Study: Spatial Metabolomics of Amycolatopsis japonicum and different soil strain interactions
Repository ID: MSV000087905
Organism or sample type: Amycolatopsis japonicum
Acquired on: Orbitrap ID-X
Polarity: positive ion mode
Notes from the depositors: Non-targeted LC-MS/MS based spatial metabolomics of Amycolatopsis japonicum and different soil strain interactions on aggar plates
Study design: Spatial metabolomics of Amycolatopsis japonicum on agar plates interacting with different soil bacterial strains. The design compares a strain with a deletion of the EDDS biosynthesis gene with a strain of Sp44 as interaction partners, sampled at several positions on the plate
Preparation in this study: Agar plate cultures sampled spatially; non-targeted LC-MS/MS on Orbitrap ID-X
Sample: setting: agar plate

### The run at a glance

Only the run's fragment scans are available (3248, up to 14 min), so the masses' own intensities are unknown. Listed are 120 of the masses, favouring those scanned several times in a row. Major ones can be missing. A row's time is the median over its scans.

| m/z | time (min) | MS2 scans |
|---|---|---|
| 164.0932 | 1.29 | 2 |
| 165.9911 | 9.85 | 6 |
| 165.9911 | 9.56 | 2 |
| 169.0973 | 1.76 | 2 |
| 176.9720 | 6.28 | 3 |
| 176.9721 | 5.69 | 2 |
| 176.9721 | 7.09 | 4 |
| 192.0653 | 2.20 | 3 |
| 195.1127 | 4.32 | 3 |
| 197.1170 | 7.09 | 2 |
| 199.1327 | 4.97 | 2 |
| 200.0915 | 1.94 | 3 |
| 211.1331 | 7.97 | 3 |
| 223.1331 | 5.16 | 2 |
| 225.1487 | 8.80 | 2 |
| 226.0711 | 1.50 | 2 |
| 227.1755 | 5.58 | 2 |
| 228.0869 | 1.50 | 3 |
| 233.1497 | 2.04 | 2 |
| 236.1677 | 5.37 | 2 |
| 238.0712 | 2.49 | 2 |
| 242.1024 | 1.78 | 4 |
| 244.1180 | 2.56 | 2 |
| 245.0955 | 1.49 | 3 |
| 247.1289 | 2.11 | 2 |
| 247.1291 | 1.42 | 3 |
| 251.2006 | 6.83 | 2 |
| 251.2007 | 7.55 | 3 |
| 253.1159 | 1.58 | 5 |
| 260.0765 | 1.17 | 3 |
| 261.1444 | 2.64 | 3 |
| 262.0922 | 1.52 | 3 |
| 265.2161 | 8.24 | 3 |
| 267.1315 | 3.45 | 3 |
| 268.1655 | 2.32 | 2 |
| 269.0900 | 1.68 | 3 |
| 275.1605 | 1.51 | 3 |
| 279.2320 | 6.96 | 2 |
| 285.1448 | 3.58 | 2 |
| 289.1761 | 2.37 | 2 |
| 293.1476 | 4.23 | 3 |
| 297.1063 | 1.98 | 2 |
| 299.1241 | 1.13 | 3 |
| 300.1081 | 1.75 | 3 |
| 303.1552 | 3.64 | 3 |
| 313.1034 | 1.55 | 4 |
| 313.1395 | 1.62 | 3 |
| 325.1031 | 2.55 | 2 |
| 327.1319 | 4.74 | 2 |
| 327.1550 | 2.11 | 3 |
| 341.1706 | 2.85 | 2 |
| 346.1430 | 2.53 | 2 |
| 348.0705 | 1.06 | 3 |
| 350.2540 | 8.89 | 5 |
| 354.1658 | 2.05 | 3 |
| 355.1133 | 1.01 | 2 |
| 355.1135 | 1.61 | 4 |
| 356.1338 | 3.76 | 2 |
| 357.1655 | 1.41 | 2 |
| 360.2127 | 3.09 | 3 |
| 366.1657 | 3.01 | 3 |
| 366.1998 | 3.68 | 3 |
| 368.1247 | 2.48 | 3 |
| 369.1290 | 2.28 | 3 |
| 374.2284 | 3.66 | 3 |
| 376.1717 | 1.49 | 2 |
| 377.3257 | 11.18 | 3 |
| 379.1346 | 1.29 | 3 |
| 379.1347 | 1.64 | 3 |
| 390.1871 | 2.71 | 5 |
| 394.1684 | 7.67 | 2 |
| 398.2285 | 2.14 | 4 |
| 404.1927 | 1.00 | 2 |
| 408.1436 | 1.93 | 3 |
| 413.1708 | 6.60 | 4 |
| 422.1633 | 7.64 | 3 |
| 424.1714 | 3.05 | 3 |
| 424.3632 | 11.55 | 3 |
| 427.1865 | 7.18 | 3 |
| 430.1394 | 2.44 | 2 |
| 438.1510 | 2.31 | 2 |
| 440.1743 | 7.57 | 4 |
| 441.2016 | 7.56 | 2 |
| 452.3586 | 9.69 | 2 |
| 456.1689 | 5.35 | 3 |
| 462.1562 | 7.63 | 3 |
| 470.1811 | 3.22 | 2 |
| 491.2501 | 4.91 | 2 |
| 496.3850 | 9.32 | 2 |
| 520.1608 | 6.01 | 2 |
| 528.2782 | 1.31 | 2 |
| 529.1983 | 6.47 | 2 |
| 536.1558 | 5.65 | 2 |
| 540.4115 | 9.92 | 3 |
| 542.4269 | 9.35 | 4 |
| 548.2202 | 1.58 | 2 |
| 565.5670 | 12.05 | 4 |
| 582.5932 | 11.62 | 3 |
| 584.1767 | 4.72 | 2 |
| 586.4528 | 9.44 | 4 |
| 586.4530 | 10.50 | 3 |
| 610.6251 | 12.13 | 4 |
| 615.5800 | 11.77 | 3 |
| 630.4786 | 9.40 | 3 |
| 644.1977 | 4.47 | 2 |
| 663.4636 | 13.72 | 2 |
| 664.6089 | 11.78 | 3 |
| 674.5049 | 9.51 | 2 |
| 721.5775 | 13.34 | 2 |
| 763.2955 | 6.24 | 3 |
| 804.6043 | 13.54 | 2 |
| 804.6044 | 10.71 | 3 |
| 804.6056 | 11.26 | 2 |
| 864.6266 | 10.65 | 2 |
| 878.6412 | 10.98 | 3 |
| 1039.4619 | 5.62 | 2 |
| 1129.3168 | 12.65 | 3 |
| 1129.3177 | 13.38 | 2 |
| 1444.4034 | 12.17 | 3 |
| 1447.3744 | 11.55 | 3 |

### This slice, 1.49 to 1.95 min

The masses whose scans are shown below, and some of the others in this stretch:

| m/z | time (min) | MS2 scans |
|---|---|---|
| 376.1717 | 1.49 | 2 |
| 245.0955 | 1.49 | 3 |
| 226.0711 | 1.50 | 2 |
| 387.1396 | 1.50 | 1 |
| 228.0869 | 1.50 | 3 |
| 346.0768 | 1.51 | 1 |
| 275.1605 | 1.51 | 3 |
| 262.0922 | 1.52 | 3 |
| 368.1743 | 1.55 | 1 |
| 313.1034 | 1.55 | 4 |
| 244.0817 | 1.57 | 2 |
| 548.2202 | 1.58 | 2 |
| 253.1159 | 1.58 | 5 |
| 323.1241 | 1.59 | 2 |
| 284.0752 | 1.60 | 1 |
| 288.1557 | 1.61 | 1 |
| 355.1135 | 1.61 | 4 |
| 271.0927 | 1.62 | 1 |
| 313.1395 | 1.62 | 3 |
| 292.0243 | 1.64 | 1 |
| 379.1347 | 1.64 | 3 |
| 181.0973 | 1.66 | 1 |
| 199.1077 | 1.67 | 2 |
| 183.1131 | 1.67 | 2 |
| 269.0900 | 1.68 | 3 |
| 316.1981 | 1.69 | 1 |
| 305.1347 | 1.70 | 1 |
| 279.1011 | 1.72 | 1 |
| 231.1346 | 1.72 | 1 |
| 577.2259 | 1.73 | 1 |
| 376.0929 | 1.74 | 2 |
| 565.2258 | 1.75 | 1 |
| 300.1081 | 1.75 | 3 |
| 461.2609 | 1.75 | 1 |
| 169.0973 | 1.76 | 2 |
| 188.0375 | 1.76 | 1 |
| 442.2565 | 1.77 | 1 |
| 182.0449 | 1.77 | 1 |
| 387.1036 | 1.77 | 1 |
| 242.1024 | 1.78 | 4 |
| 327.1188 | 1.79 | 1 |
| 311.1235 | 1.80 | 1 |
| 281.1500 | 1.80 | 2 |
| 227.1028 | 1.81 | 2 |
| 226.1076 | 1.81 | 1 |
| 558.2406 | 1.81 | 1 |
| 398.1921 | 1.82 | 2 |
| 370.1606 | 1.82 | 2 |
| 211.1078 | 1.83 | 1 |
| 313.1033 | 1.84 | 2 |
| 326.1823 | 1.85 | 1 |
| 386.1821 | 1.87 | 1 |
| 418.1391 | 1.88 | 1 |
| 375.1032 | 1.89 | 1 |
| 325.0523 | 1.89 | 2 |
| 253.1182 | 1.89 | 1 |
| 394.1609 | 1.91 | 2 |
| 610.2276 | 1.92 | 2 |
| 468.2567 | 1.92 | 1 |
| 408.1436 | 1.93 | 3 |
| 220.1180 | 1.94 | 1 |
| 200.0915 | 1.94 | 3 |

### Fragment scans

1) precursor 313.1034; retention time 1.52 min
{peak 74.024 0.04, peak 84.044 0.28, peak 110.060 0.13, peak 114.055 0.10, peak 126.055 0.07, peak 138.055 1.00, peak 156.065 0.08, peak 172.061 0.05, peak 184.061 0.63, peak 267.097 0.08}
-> Ion formula C13H17N2O7+; adduct and structure open. Likely class: Carboxylic acids and derivatives.
Peak formulas, by exact mass: m/z 74.024 C2H4NO2+; m/z 84.044 C4H6NO+; m/z 110.060 C6H8NO+; m/z 114.055 C5H8NO2+; m/z 126.055 C6H8NO2+; m/z 138.055 C7H8NO2+; m/z 156.065 C7H10NO3+; m/z 172.061 C7H10NO4+; m/z 184.061 C8H10NO4+; m/z 267.097 C12H15N2O5+

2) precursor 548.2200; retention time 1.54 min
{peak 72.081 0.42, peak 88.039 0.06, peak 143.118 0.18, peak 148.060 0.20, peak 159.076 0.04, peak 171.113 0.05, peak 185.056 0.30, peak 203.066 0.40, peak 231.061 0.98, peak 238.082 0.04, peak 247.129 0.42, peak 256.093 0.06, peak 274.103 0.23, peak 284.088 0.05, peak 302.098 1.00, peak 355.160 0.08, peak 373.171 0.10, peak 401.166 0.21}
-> Ion C21H34N5O12+, likely [M+H]+ of C21H33N5O12; structure open. Likely class: Polypeptides.
Peak formulas, by exact mass: m/z 72.081 C4H10N+; m/z 88.039 C3H6NO2+; m/z 143.118 C7H15N2O+; m/z 148.060 C5H10NO4+; m/z 159.076 C6H11N2O3+; m/z 171.113 C8H15N2O2+; m/z 185.056 C7H9N2O4+; m/z 203.066 C7H11N2O5+; m/z 231.061 C8H11N2O6+; m/z 238.082 C10H12N3O4+; m/z 247.129 C10H19N2O5+; m/z 256.093 C10H14N3O5+; m/z 274.103 C10H16N3O6+; m/z 284.088 C11H14N3O6+; m/z 302.098 C11H16N3O7+
Chance of each structure for C21H33N5O12 [M+H]+: CC(NC(=O)C(CC(=O)O)NC(=O)C(N)CC(=O)O)C(=O)NC(C(=O)NC(CCC(=O)O)C(=O)O)C(C)C (in silico), p=16%; other, p=84%

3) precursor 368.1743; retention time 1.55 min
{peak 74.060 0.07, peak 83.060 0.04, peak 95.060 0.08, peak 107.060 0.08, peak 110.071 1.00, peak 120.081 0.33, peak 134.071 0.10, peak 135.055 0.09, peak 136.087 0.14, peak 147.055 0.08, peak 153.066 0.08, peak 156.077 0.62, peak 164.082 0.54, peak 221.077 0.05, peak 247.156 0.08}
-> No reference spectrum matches. No formula scored well. Small ions: 156.077 C6H10N3O2+, 153.066 C7H9N2O2+, 136.087 C7H10N3+, 134.071 C7H8N3+, 120.081 C8H10N+, 110.071 C5H8N3+, 107.060 C6H7N2+, 95.060 C5H7N2+, 74.060 C3H8NO+.

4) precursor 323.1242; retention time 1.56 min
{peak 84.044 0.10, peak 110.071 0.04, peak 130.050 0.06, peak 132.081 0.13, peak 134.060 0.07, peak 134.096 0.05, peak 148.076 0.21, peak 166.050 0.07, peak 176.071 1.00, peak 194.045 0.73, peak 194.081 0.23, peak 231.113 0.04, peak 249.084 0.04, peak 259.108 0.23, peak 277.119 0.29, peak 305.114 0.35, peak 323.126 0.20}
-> Ion formula C15H19N2O6+; adduct and structure open. Likely class: Carboxylic acids and derivatives.
Peak formulas, by exact mass: m/z 84.044 C4H6NO+; m/z 130.050 C5H8NO3+; m/z 132.081 C9H10N+; m/z 134.060 C8H8NO+; m/z 134.096 C9H12N+; m/z 148.076 C9H10NO+; m/z 166.050 C8H8NO3+; m/z 176.071 C10H10NO2+; m/z 194.045 C9H8NO4+; m/z 194.081 C10H12NO3+; m/z 231.113 C13H15N2O2+; m/z 259.108 C14H15N2O3+; m/z 323.126 C15H19N2O6+ (precursor)

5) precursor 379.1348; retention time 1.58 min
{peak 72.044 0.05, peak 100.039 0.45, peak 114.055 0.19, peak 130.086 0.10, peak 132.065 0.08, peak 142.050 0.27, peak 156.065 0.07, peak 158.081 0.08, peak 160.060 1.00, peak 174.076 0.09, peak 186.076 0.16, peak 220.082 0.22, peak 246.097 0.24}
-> Ion C14H23N2O10+, likely [M+H]+ of C14H22N2O10; structure open. Likely class: Carboxylic acids and derivatives.
Peak formulas, by exact mass: m/z 72.044 C3H6NO+; m/z 100.039 C4H6NO2+; m/z 114.055 C5H8NO2+; m/z 130.086 C6H12NO2+; m/z 132.065 C5H10NO3+; m/z 142.050 C6H8NO3+; m/z 156.065 C7H10NO3+; m/z 158.081 C7H12NO3+; m/z 160.060 C6H10NO4+; m/z 174.076 C7H12NO4+; m/z 186.076 C8H12NO4+; m/z 220.082 C8H14NO6+; m/z 246.097 C10H16NO6+

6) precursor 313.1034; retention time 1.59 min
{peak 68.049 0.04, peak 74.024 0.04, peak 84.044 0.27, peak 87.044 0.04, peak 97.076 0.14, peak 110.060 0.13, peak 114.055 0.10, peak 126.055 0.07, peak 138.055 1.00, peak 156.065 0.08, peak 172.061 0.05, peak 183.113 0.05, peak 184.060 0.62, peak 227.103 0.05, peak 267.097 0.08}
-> Ion formula C13H17N2O7+; adduct and structure open. Likely class: Carboxylic acids and derivatives.
Peak formulas, by exact mass: m/z 68.049 C4H6N+; m/z 74.024 C2H4NO2+; m/z 84.044 C4H6NO+; m/z 87.044 C4H7O2+; m/z 97.076 C5H9N2+; m/z 110.060 C6H8NO+; m/z 114.055 C5H8NO2+; m/z 126.055 C6H8NO2+; m/z 138.055 C7H8NO2+; m/z 156.065 C7H10NO3+; m/z 172.061 C7H10NO4+; m/z 183.113 C9H15N2O2+; m/z 184.060 C8H10NO4+; m/z 227.103 C10H15N2O4+; m/z 267.097 C12H15N2O5+

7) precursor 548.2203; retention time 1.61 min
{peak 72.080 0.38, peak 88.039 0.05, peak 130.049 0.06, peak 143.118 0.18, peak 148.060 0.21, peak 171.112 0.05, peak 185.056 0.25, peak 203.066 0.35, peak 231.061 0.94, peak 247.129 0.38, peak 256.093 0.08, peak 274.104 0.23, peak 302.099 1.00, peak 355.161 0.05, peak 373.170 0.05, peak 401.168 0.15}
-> Ion C21H34N5O12+, likely [M+H]+ of C21H33N5O12; structure open. Likely class: Polypeptides.
Peak formulas, by exact mass: m/z 72.080 C4H10N+; m/z 88.039 C3H6NO2+; m/z 130.049 C5H8NO3+; m/z 143.118 C7H15N2O+; m/z 148.060 C5H10NO4+; m/z 171.112 C8H15N2O2+; m/z 185.056 C7H9N2O4+; m/z 203.066 C7H11N2O5+; m/z 231.061 C8H11N2O6+; m/z 247.129 C10H19N2O5+; m/z 256.093 C10H14N3O5+; m/z 274.104 C10H16N3O6+; m/z 302.099 C13H18O8+•; m/z 355.161 C15H23N4O6+; m/z 373.170 C14H29O11+
Chance of each structure for C21H33N5O12 [M+H]+: CC(NC(=O)C(CC(=O)O)NC(=O)C(N)CC(=O)O)C(=O)NC(C(=O)NC(CCC(=O)O)C(=O)O)C(C)C (in silico), p=16%; other, p=84%

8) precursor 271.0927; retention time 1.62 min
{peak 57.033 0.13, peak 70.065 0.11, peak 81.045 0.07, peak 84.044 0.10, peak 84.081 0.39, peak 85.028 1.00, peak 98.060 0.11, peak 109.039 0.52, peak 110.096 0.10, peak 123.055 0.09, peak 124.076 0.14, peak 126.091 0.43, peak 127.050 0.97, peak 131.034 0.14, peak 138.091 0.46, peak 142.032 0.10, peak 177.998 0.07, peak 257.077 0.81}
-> Ion formula C11H15N2O6+; adduct and structure open.
Peak formulas, by exact mass: m/z 57.033 C3H5O+; m/z 70.065 C4H8N+; m/z 81.045 C4H5N2+; m/z 84.044 C4H6NO+; m/z 84.081 C5H10N+; m/z 85.028 C4H5O2+; m/z 98.060 C5H8NO+; m/z 109.039 C5H5N2O+; m/z 110.096 C7H12N+; m/z 123.055 C6H7N2O+; m/z 124.076 C7H10NO+; m/z 126.091 C7H12NO+; m/z 127.050 C5H7N2O2+; m/z 131.034 C5H7O4+; m/z 138.091 C8H12NO+; m/z 257.077 C10H13N2O6+

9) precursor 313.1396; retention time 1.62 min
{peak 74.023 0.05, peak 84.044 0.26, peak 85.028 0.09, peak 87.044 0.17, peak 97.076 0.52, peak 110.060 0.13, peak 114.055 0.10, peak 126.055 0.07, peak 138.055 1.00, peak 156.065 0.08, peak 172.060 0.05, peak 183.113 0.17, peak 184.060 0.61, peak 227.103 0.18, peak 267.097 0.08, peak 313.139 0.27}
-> Ion formula C14H21N2O6+; adduct and structure open.
Peak formulas, by exact mass: m/z 74.023 C2H4NO2+; m/z 84.044 C4H6NO+; m/z 85.028 C4H5O2+; m/z 87.044 C4H7O2+; m/z 97.076 C5H9N2+; m/z 110.060 C6H8NO+; m/z 114.055 C5H8NO2+; m/z 126.055 C6H8NO2+; m/z 138.055 C7H8NO2+; m/z 156.065 C7H10NO3+; m/z 172.060 C7H10NO4+; m/z 183.113 C9H15N2O2+; m/z 184.060 C8H10NO4+; m/z 227.103 C10H15N2O4+; m/z 267.097 C12H15N2O5+; m/z 313.139 C14H21N2O6+ (precursor)

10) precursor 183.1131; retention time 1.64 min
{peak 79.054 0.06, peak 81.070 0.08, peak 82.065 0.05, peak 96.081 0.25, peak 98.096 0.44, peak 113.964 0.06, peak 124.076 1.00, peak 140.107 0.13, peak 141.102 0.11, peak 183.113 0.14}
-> Ion formula C9H15N2O2+; adduct and structure open.
Peak formulas, by exact mass: m/z 79.054 C6H7+; m/z 81.070 C6H9+; m/z 82.065 C5H8N+; m/z 96.081 C6H10N+; m/z 98.096 C6H12N+; m/z 124.076 C7H10NO+; m/z 140.107 C8H14NO+; m/z 141.102 C7H13N2O+; m/z 183.113 C9H15N2O2+ (precursor)

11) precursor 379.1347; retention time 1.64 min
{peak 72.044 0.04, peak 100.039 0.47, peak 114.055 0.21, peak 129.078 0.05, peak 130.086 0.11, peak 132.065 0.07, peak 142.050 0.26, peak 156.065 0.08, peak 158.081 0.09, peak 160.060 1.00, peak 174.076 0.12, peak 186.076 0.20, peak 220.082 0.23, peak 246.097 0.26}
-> Ion C14H23N2O10+, likely [M+H]+ of C14H22N2O10; structure open. Likely class: Carboxylic acids and derivatives.
Peak formulas, by exact mass: m/z 72.044 C3H6NO+; m/z 100.039 C4H6NO2+; m/z 114.055 C5H8NO2+; m/z 130.086 C6H12NO2+; m/z 132.065 C5H10NO3+; m/z 142.050 C6H8NO3+; m/z 156.065 C7H10NO3+; m/z 158.081 C7H12NO3+; m/z 160.060 C6H10NO4+; m/z 174.076 C7H12NO4+; m/z 186.076 C8H12NO4+; m/z 220.082 C8H14NO6+; m/z 246.097 C10H16NO6+

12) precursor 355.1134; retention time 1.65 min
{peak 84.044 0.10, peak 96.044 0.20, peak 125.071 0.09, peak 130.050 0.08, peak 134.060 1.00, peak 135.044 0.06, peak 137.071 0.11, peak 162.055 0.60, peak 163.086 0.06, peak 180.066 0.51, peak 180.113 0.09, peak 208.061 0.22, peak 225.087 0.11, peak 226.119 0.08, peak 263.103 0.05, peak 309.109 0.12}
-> Best ion formula, uncertain: C15H19N2O8+.
Peak formulas, by exact mass: m/z 84.044 C4H6NO+; m/z 96.044 C5H6NO+; m/z 125.071 C6H9N2O+; m/z 130.050 C5H8NO3+; m/z 134.060 C8H8NO+; m/z 135.044 C8H7O2+; m/z 137.071 C7H9N2O+; m/z 162.055 C9H8NO2+; m/z 163.086 C9H11N2O+; m/z 180.066 C9H10NO3+; m/z 208.061 C10H10NO4+; m/z 225.087 C10H13N2O4+; m/z 263.103 C13H15N2O4+; m/z 309.109 C14H17N2O6+

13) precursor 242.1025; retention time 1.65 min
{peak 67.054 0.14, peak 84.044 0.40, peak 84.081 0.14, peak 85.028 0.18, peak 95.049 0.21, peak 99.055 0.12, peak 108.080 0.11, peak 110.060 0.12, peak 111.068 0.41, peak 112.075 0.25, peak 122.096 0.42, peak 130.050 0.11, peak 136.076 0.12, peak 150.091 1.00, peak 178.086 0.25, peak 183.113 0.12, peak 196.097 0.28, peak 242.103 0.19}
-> Ion formula C11H16NO5+; adduct and structure open. Likely class: Carboxylic acids and derivatives.
Peak formulas, by exact mass: m/z 67.054 C5H7+; m/z 84.044 C4H6NO+; m/z 84.081 C5H10N+; m/z 85.028 C4H5O2+; m/z 95.049 C6H7O+; m/z 108.080 C7H10N+; m/z 110.060 C6H8NO+; m/z 112.075 C6H10NO+; m/z 122.096 C8H12N+; m/z 130.050 C5H8NO3+; m/z 136.076 C8H10NO+; m/z 150.091 C9H12NO+; m/z 178.086 C10H12NO2+; m/z 196.097 C10H14NO3+; m/z 242.103 C11H16NO5+ (precursor)

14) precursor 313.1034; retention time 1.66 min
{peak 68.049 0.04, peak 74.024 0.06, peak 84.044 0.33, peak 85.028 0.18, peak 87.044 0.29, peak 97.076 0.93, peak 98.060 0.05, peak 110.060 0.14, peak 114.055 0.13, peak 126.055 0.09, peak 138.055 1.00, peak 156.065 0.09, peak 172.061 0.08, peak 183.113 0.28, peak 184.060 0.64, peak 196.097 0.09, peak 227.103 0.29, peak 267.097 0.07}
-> Best ion formula, uncertain: C13H17N2O7+. Likely class: Carboxylic acids and derivatives.
Peak formulas, by exact mass: m/z 68.049 C4H6N+; m/z 74.024 C2H4NO2+; m/z 84.044 C4H6NO+; m/z 85.028 C4H5O2+; m/z 87.044 C4H7O2+; m/z 97.076 C5H9N2+; m/z 98.060 C5H8NO+; m/z 110.060 C6H8NO+; m/z 114.055 C5H8NO2+; m/z 126.055 C6H8NO2+; m/z 138.055 C7H8NO2+; m/z 156.065 C7H10NO3+; m/z 172.061 C7H10NO4+; m/z 183.113 C9H15N2O2+; m/z 184.060 C8H10NO4+; m/z 196.097 C10H14NO3+; m/z 227.103 C10H15N2O4+; m/z 267.097 C12H15N2O5+

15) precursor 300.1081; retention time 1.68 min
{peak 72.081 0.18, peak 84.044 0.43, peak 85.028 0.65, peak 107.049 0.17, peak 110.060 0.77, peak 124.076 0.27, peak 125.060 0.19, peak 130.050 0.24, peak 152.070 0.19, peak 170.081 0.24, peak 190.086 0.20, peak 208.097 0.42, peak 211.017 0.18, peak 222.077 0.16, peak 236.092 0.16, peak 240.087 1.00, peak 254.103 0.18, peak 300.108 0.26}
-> Ion C13H18NO7+, likely [M+H]+ of C13H17NO7; structure open. Likely class: Carboxylic acids and derivatives.
Peak formulas, by exact mass: m/z 72.081 C4H10N+; m/z 84.044 C4H6NO+; m/z 85.028 C4H5O2+; m/z 107.049 C7H7O+; m/z 110.060 C6H8NO+; m/z 124.076 C7H10NO+; m/z 125.060 C7H9O2+; m/z 130.050 C5H8NO3+; m/z 152.070 C8H10NO2+; m/z 170.081 C8H12NO3+; m/z 190.086 C11H12NO2+; m/z 208.097 C11H14NO3+; m/z 222.077 C11H12NO4+; m/z 240.087 C11H14NO5+; m/z 254.103 C12H16NO5+; m/z 300.108 C13H18NO7+ (precursor)

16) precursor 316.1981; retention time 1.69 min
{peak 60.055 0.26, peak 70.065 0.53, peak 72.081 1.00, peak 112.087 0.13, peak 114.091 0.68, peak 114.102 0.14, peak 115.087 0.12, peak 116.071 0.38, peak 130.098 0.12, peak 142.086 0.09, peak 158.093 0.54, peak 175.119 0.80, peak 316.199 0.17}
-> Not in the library, but it fragments like Arg-C5:0 (CCCCC(=O)NC(CCCNC(=N)N)C(=O)O) offset by +57.0215 = +C2H3NO. (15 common, 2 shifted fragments) That gives C13H25N5O4 ([M+H]+). The link is tentative.
Peak formulas, by exact mass: m/z 70.065 C4H8N+; m/z 72.081 C4H10N+; m/z 112.087 C5H10N3+; m/z 114.091 C6H12NO+; m/z 114.102 C5H12N3+; m/z 115.087 C5H11N2O+; m/z 116.071 C5H10NO2+; m/z 130.098 C5H12N3O+; m/z 142.086 C7H12NO2+; m/z 158.093 C6H12N3O2+; m/z 175.119 C6H15N4O2+; m/z 316.199 C13H26N5O4+ (precursor)

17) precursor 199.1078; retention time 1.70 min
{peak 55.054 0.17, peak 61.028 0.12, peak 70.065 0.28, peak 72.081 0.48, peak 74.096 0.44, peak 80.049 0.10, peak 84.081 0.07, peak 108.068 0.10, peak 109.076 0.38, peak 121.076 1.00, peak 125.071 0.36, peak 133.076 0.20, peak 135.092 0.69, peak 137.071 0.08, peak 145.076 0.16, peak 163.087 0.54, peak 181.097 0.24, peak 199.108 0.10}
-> Ion formula C9H15N2O3+; adduct and structure open.
Peak formulas, by exact mass: m/z 55.054 C4H7+; m/z 61.028 C2H5O2+; m/z 70.065 C4H8N+; m/z 72.081 C4H10N+; m/z 74.096 C4H12N+; m/z 80.049 C5H6N+; m/z 84.081 C5H10N+; m/z 109.076 C6H9N2+; m/z 121.076 C7H9N2+; m/z 125.071 C6H9N2O+; m/z 133.076 C8H9N2+; m/z 135.092 C8H11N2+; m/z 137.071 C7H9N2O+; m/z 145.076 C9H9N2+; m/z 163.087 C9H11N2O+; m/z 181.097 C9H13N2O2+; m/z 199.108 C9H15N2O3+ (precursor)

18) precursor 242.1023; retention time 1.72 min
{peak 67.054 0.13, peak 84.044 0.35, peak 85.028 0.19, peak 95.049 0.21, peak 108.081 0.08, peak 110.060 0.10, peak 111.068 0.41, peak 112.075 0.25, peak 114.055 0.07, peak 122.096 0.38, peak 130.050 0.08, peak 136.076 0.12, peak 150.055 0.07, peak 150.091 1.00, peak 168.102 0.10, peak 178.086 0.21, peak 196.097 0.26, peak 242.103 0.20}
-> Ion formula C11H16NO5+; adduct and structure open. Likely class: Carboxylic acids and derivatives.
Peak formulas, by exact mass: m/z 67.054 C5H7+; m/z 84.044 C4H6NO+; m/z 85.028 C4H5O2+; m/z 95.049 C6H7O+; m/z 108.081 C7H10N+; m/z 110.060 C6H8NO+; m/z 112.075 C6H10NO+; m/z 114.055 C5H8NO2+; m/z 122.096 C8H12N+; m/z 130.050 C5H8NO3+; m/z 136.076 C8H10NO+; m/z 150.055 C8H8NO2+; m/z 150.091 C9H12NO+; m/z 168.102 C9H14NO2+; m/z 178.086 C10H12NO2+; m/z 196.097 C10H14NO3+; m/z 242.103 C11H16NO5+ (precursor)

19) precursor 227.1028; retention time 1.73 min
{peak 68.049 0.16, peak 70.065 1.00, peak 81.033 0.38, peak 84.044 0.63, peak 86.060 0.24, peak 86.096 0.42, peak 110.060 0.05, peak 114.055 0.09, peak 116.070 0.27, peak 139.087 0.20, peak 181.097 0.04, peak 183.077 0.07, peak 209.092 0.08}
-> Ion formula C10H15N2O4+; adduct and structure open. Likely class: Carboxylic acids and derivatives.
Peak formulas, by exact mass: m/z 68.049 C4H6N+; m/z 70.065 C4H8N+; m/z 81.033 C5H5O+; m/z 84.044 C4H6NO+; m/z 86.060 C4H8NO+; m/z 86.096 C5H12N+; m/z 110.060 C6H8NO+; m/z 114.055 C5H8NO2+; m/z 116.070 C5H10NO2+; m/z 139.087 C7H11N2O+; m/z 181.097 C9H13N2O2+; m/z 183.077 C8H11N2O3+; m/z 209.092 C10H13N2O3+

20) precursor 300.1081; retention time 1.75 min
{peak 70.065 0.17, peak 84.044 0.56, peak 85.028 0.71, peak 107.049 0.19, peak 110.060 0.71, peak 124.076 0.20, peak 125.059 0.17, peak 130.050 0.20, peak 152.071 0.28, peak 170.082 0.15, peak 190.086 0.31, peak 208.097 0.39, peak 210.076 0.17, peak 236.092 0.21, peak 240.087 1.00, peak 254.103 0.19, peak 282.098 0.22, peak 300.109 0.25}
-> Ion C13H18NO7+, likely [M+H]+ of C13H17NO7; structure open. Likely class: Carboxylic acids and derivatives.
Peak formulas, by exact mass: m/z 70.065 C4H8N+; m/z 84.044 C4H6NO+; m/z 85.028 C4H5O2+; m/z 107.049 C7H7O+; m/z 110.060 C6H8NO+; m/z 124.076 C7H10NO+; m/z 125.059 C7H9O2+; m/z 130.050 C5H8NO3+; m/z 152.071 C8H10NO2+; m/z 170.082 C8H12NO3+; m/z 190.086 C11H12NO2+; m/z 208.097 C11H14NO3+; m/z 210.076 C10H12NO4+; m/z 236.092 C12H14NO4+; m/z 240.087 C11H14NO5+; m/z 254.103 C12H16NO5+; m/z 300.109 C13H18NO7+ (precursor)

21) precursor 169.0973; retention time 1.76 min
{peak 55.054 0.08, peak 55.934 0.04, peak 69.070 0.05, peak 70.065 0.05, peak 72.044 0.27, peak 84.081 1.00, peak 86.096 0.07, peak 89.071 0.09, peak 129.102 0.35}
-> Ion formula C8H13N2O2+; adduct and structure open.
Peak formulas, by exact mass: m/z 55.054 C4H7+; m/z 69.070 C5H9+; m/z 70.065 C4H8N+; m/z 72.044 C3H6NO+; m/z 84.081 C5H10N+; m/z 86.096 C5H12N+; m/z 89.071 C3H9N2O+
Chance of each structure for C8H12N2O2 [M+H]+: Hexamethylene diisocyanate, O=C=NCCCCCCN=C=O, p=17%; other, p=83%

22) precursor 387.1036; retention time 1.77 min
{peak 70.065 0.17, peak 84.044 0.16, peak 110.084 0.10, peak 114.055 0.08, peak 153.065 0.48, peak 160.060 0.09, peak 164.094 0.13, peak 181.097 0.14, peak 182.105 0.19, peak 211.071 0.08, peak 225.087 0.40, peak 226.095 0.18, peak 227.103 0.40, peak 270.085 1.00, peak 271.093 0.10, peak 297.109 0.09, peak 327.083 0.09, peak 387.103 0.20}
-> Level 4: C15H18N2O10 | [M+H]+.
Peak formulas, by exact mass: m/z 70.065 C4H8N+; m/z 84.044 C4H6NO+; m/z 114.055 C5H8NO2+; m/z 153.065 C7H9N2O2+; m/z 160.060 C6H10NO4+; m/z 164.094 C9H12N2O+•; m/z 181.097 C9H13N2O2+; m/z 182.105 C9H14N2O2+•; m/z 211.071 C9H11N2O4+; m/z 225.087 C10H13N2O4+; m/z 226.095 C10H14N2O4+•; m/z 227.103 C10H15N2O4+; m/z 270.085 C11H14N2O6+•; m/z 271.093 C11H15N2O6+; m/z 387.103 C15H19N2O10+ (precursor)

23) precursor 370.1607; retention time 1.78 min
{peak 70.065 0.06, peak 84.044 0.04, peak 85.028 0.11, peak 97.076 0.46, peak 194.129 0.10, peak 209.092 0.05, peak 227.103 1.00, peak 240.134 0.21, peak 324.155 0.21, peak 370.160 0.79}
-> Best ion formula, uncertain: C16H24N3O7+. Likely class: Carboxylic acids and derivatives.
Peak formulas, by exact mass: m/z 70.065 C4H8N+; m/z 84.044 C4H6NO+; m/z 85.028 C4H5O2+; m/z 97.076 C5H9N2+; m/z 194.129 C10H16N3O+; m/z 209.092 C10H13N2O3+; m/z 227.103 C10H15N2O4+; m/z 240.134 C11H18N3O3+; m/z 324.155 C15H22N3O5+; m/z 370.160 C16H24N3O7+ (precursor)

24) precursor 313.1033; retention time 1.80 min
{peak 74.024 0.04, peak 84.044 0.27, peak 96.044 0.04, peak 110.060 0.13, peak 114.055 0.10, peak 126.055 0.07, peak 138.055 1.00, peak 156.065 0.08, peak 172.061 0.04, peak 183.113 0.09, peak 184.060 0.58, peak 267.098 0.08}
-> Ion formula C13H17N2O7+; adduct and structure open. Likely class: Carboxylic acids and derivatives.
Peak formulas, by exact mass: m/z 74.024 C2H4NO2+; m/z 84.044 C4H6NO+; m/z 96.044 C5H6NO+; m/z 110.060 C6H8NO+; m/z 114.055 C5H8NO2+; m/z 126.055 C6H8NO2+; m/z 138.055 C7H8NO2+; m/z 156.065 C7H10NO3+; m/z 172.061 C7H10NO4+; m/z 183.113 C9H15N2O2+; m/z 184.060 C8H10NO4+; m/z 267.098 C12H15N2O5+

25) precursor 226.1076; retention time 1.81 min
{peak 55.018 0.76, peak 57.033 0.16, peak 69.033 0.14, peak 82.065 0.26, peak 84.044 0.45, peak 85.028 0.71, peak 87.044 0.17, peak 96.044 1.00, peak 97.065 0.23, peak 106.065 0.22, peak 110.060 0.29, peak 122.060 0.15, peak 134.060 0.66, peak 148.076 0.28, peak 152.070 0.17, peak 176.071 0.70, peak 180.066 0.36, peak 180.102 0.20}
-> Ion C11H16NO4+, likely [M+H]+ of C11H15NO4; structure open.
Peak formulas, by exact mass: m/z 55.018 C3H3O+; m/z 57.033 C3H5O+; m/z 69.033 C4H5O+; m/z 82.065 C5H8N+; m/z 84.044 C4H6NO+; m/z 85.028 C4H5O2+; m/z 87.044 C4H7O2+; m/z 96.044 C5H6NO+; m/z 97.065 C6H9O+; m/z 106.065 C7H8N+; m/z 110.060 C6H8NO+; m/z 122.060 C7H8NO+; m/z 134.060 C8H8NO+; m/z 148.076 C9H10NO+; m/z 152.070 C8H10NO2+; m/z 176.071 C10H10NO2+; m/z 180.066 C9H10NO3+; m/z 180.102 C10H14NO2+

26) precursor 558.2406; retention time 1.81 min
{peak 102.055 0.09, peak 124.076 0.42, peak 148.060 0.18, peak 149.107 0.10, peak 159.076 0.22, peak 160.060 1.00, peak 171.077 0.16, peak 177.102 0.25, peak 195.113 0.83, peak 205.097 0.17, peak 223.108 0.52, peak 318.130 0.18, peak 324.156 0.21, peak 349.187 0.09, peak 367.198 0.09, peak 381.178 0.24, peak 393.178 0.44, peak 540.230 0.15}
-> Best ion formula, uncertain: C23H36N5O11+.
Peak formulas, by exact mass: m/z 102.055 C4H8NO2+; m/z 124.076 C7H10NO+; m/z 148.060 C5H10NO4+; m/z 149.107 C9H13N2+; m/z 159.076 C6H11N2O3+; m/z 160.060 C6H10NO4+; m/z 171.077 C7H11N2O3+; m/z 177.102 C10H13N2O+; m/z 195.113 C10H15N2O2+; m/z 205.097 C11H13N2O2+; m/z 223.108 C11H15N2O3+; m/z 318.130 C12H20N3O7+; m/z 324.156 C17H24O6+•; m/z 349.187 C17H25N4O4+; m/z 367.198 C17H27N4O5+; m/z 540.230 C23H34N5O10+
Chance of each structure for C23H35N5O11 [M+H]+: O=C(O)CN(CCN(CC(=O)O)CC(=O)O)CCN(CC(=O)O)CC(=O)NCCCCCN1C(=O)C=CC1=O, p=7%; O=C(O)CN(CCN(CCN(CC(=O)O)CC(=O)O)CC(=O)NCCCCCN1C(=O)C=CC1=O)CC(=O)O, p=6%; other, p=87%

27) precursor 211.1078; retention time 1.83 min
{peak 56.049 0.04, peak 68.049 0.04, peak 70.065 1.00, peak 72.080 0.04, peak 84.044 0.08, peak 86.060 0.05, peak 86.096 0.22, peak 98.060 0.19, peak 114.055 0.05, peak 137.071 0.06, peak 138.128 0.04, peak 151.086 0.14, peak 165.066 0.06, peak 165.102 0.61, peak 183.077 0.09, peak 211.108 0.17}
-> Ion formula C10H15N2O3+; adduct and structure open. Likely class: Carboxylic acids and derivatives.
Peak formulas, by exact mass: m/z 56.049 C3H6N+; m/z 68.049 C4H6N+; m/z 70.065 C4H8N+; m/z 72.080 C4H10N+; m/z 84.044 C4H6NO+; m/z 86.060 C4H8NO+; m/z 86.096 C5H12N+; m/z 98.060 C5H8NO+; m/z 114.055 C5H8NO2+; m/z 137.071 C7H9N2O+; m/z 151.086 C8H11N2O+; m/z 165.066 C8H9N2O2+; m/z 165.102 C9H13N2O+; m/z 183.077 C8H11N2O3+; m/z 211.108 C10H15N2O3+ (precursor)

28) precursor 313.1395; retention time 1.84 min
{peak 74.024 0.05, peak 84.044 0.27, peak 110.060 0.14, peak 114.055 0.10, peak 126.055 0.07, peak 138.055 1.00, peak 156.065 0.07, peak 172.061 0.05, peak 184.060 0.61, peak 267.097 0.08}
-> Ion formula C14H21N2O6+; adduct and structure open.
Peak formulas, by exact mass: m/z 74.024 C2H4NO2+; m/z 84.044 C4H6NO+; m/z 110.060 C6H8NO+; m/z 114.055 C5H8NO2+; m/z 126.055 C6H8NO2+; m/z 138.055 C7H8NO2+; m/z 156.065 C7H10NO3+; m/z 172.061 C7H10NO4+; m/z 184.060 C8H10NO4+; m/z 267.097 C12H15N2O5+

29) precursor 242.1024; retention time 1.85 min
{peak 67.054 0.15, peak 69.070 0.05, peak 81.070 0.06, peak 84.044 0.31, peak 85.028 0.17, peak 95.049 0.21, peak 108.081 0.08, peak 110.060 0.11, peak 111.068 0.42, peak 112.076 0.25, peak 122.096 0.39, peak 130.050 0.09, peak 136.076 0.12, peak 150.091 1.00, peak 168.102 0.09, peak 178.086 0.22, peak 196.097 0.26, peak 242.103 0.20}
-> Ion formula C11H16NO5+; adduct and structure open. Likely class: Carboxylic acids and derivatives.
Peak formulas, by exact mass: m/z 67.054 C5H7+; m/z 69.070 C5H9+; m/z 81.070 C6H9+; m/z 84.044 C4H6NO+; m/z 85.028 C4H5O2+; m/z 95.049 C6H7O+; m/z 108.081 C7H10N+; m/z 110.060 C6H8NO+; m/z 112.076 C6H10NO+; m/z 122.096 C8H12N+; m/z 130.050 C5H8NO3+; m/z 136.076 C8H10NO+; m/z 150.091 C9H12NO+; m/z 168.102 C9H14NO2+; m/z 178.086 C10H12NO2+; m/z 196.097 C10H14NO3+; m/z 242.103 C11H16NO5+ (precursor)

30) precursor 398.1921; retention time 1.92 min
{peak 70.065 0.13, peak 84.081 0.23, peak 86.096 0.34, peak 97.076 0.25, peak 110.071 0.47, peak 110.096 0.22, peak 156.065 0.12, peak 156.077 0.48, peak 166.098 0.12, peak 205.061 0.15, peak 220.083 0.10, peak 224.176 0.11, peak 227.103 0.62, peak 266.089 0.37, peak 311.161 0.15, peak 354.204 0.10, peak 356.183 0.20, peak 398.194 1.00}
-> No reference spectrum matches. Ranked ion formulas (unconfirmed): C18H28N3O7+, score 0.42. Small ions: 156.077 C6H10N3O2+, 110.096 C7H12N+, 110.071 C5H8N3+, 97.076 C5H9N2+, 86.096 C5H12N+, 84.081 C5H10N+, 70.065 C4H8N+.

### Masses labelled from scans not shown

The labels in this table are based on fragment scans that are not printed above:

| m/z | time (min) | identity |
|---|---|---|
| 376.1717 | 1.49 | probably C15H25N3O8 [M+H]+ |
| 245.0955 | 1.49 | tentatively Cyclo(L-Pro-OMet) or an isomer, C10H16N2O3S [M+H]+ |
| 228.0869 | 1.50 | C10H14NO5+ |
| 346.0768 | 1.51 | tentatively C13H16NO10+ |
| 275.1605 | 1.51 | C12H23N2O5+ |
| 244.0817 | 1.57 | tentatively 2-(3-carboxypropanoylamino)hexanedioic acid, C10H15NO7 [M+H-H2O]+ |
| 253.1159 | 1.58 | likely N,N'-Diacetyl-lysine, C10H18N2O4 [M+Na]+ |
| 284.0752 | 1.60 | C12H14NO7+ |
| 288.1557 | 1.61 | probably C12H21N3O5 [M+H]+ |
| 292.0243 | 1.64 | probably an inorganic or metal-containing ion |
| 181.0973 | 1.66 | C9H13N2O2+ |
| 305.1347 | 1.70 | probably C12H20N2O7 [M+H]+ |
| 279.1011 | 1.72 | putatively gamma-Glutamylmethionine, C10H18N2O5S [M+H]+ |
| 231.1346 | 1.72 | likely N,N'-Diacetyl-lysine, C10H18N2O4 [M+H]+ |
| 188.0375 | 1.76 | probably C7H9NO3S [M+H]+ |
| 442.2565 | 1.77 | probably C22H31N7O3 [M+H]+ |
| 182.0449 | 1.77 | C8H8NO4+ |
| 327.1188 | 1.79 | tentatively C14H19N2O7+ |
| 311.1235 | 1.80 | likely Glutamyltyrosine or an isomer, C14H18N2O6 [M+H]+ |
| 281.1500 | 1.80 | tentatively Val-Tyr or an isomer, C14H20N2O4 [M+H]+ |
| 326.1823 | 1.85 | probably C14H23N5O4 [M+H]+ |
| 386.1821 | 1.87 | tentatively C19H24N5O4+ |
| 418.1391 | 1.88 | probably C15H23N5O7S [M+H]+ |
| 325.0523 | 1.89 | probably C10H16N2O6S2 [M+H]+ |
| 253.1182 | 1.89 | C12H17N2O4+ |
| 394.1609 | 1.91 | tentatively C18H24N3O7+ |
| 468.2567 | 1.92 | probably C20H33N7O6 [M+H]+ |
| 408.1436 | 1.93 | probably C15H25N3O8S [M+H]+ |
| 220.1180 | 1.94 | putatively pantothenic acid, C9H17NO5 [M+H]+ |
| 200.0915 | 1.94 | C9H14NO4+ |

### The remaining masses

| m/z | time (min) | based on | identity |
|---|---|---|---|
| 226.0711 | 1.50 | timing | probably [M+H-2H2O]+ of the molecule that gives 244.0817 (tentatively 2-(3-carboxypropanoylamino)hexanedioic acid) |
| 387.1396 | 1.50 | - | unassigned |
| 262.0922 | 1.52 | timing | probably [M+H]+ of the molecule that gives 244.0817 (tentatively 2-(3-carboxypropanoylamino)hexanedioic acid) |
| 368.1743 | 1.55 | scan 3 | unassigned |
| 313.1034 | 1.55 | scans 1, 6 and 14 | C13H17N2O7+ |
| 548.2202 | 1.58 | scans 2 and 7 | probably C21H33N5O12 [M+H]+ |
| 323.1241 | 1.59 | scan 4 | C15H19N2O6+ |
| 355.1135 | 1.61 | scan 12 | tentatively C15H19N2O8+ |
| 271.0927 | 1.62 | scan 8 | C11H15N2O6+ |
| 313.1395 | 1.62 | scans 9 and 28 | C14H21N2O6+ |
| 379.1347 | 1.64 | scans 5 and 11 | probably C14H22N2O10 [M+H]+ |
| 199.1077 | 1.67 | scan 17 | C9H15N2O3+ |
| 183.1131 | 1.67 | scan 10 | C9H15N2O2+ |
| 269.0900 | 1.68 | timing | probably [M+K]+ of the molecule that gives 231.1346 (likely N,N'-Diacetyl-lysine) |
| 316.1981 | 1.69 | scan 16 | probably C13H25N5O4 [M+H]+ |
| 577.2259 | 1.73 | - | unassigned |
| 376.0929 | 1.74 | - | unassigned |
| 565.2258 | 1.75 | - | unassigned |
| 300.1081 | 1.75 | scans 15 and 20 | probably C13H17NO7 [M+H]+ |
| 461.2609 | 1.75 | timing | probably [2M+H]+ of the molecule that gives 231.1346 (likely N,N'-Diacetyl-lysine) |
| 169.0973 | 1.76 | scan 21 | C8H13N2O2+ |
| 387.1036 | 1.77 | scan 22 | probably C15H18N2O10 [M+H]+ |
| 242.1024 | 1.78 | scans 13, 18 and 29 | C11H16NO5+ |
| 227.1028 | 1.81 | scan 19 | C10H15N2O4+ |
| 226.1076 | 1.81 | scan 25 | probably C11H15NO4 [M+H]+ |
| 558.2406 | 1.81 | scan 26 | tentatively C23H36N5O11+ |
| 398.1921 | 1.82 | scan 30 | unassigned |
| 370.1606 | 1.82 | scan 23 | tentatively C16H24N3O7+ |
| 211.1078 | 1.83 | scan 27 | C10H15N2O3+ |
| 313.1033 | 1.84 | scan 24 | C13H17N2O7+ |
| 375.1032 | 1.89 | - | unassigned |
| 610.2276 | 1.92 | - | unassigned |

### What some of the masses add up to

- At 1.57 min, 3 masses probably come from one molecule, tentatively 2-(3-carboxypropanoylamino)hexanedioic acid (C10H15NO7): 244.0817 [M+H-H2O]+, 262.0922 [M+H]+ and 226.0711 [M+H-2H2O]+.
- At 1.72 min, 3 masses probably come from one molecule, likely N,N'-Diacetyl-lysine (C10H18N2O4): 231.1346 [M+H]+, 269.0900 [M+K]+ and 461.2609 [2M+H]+.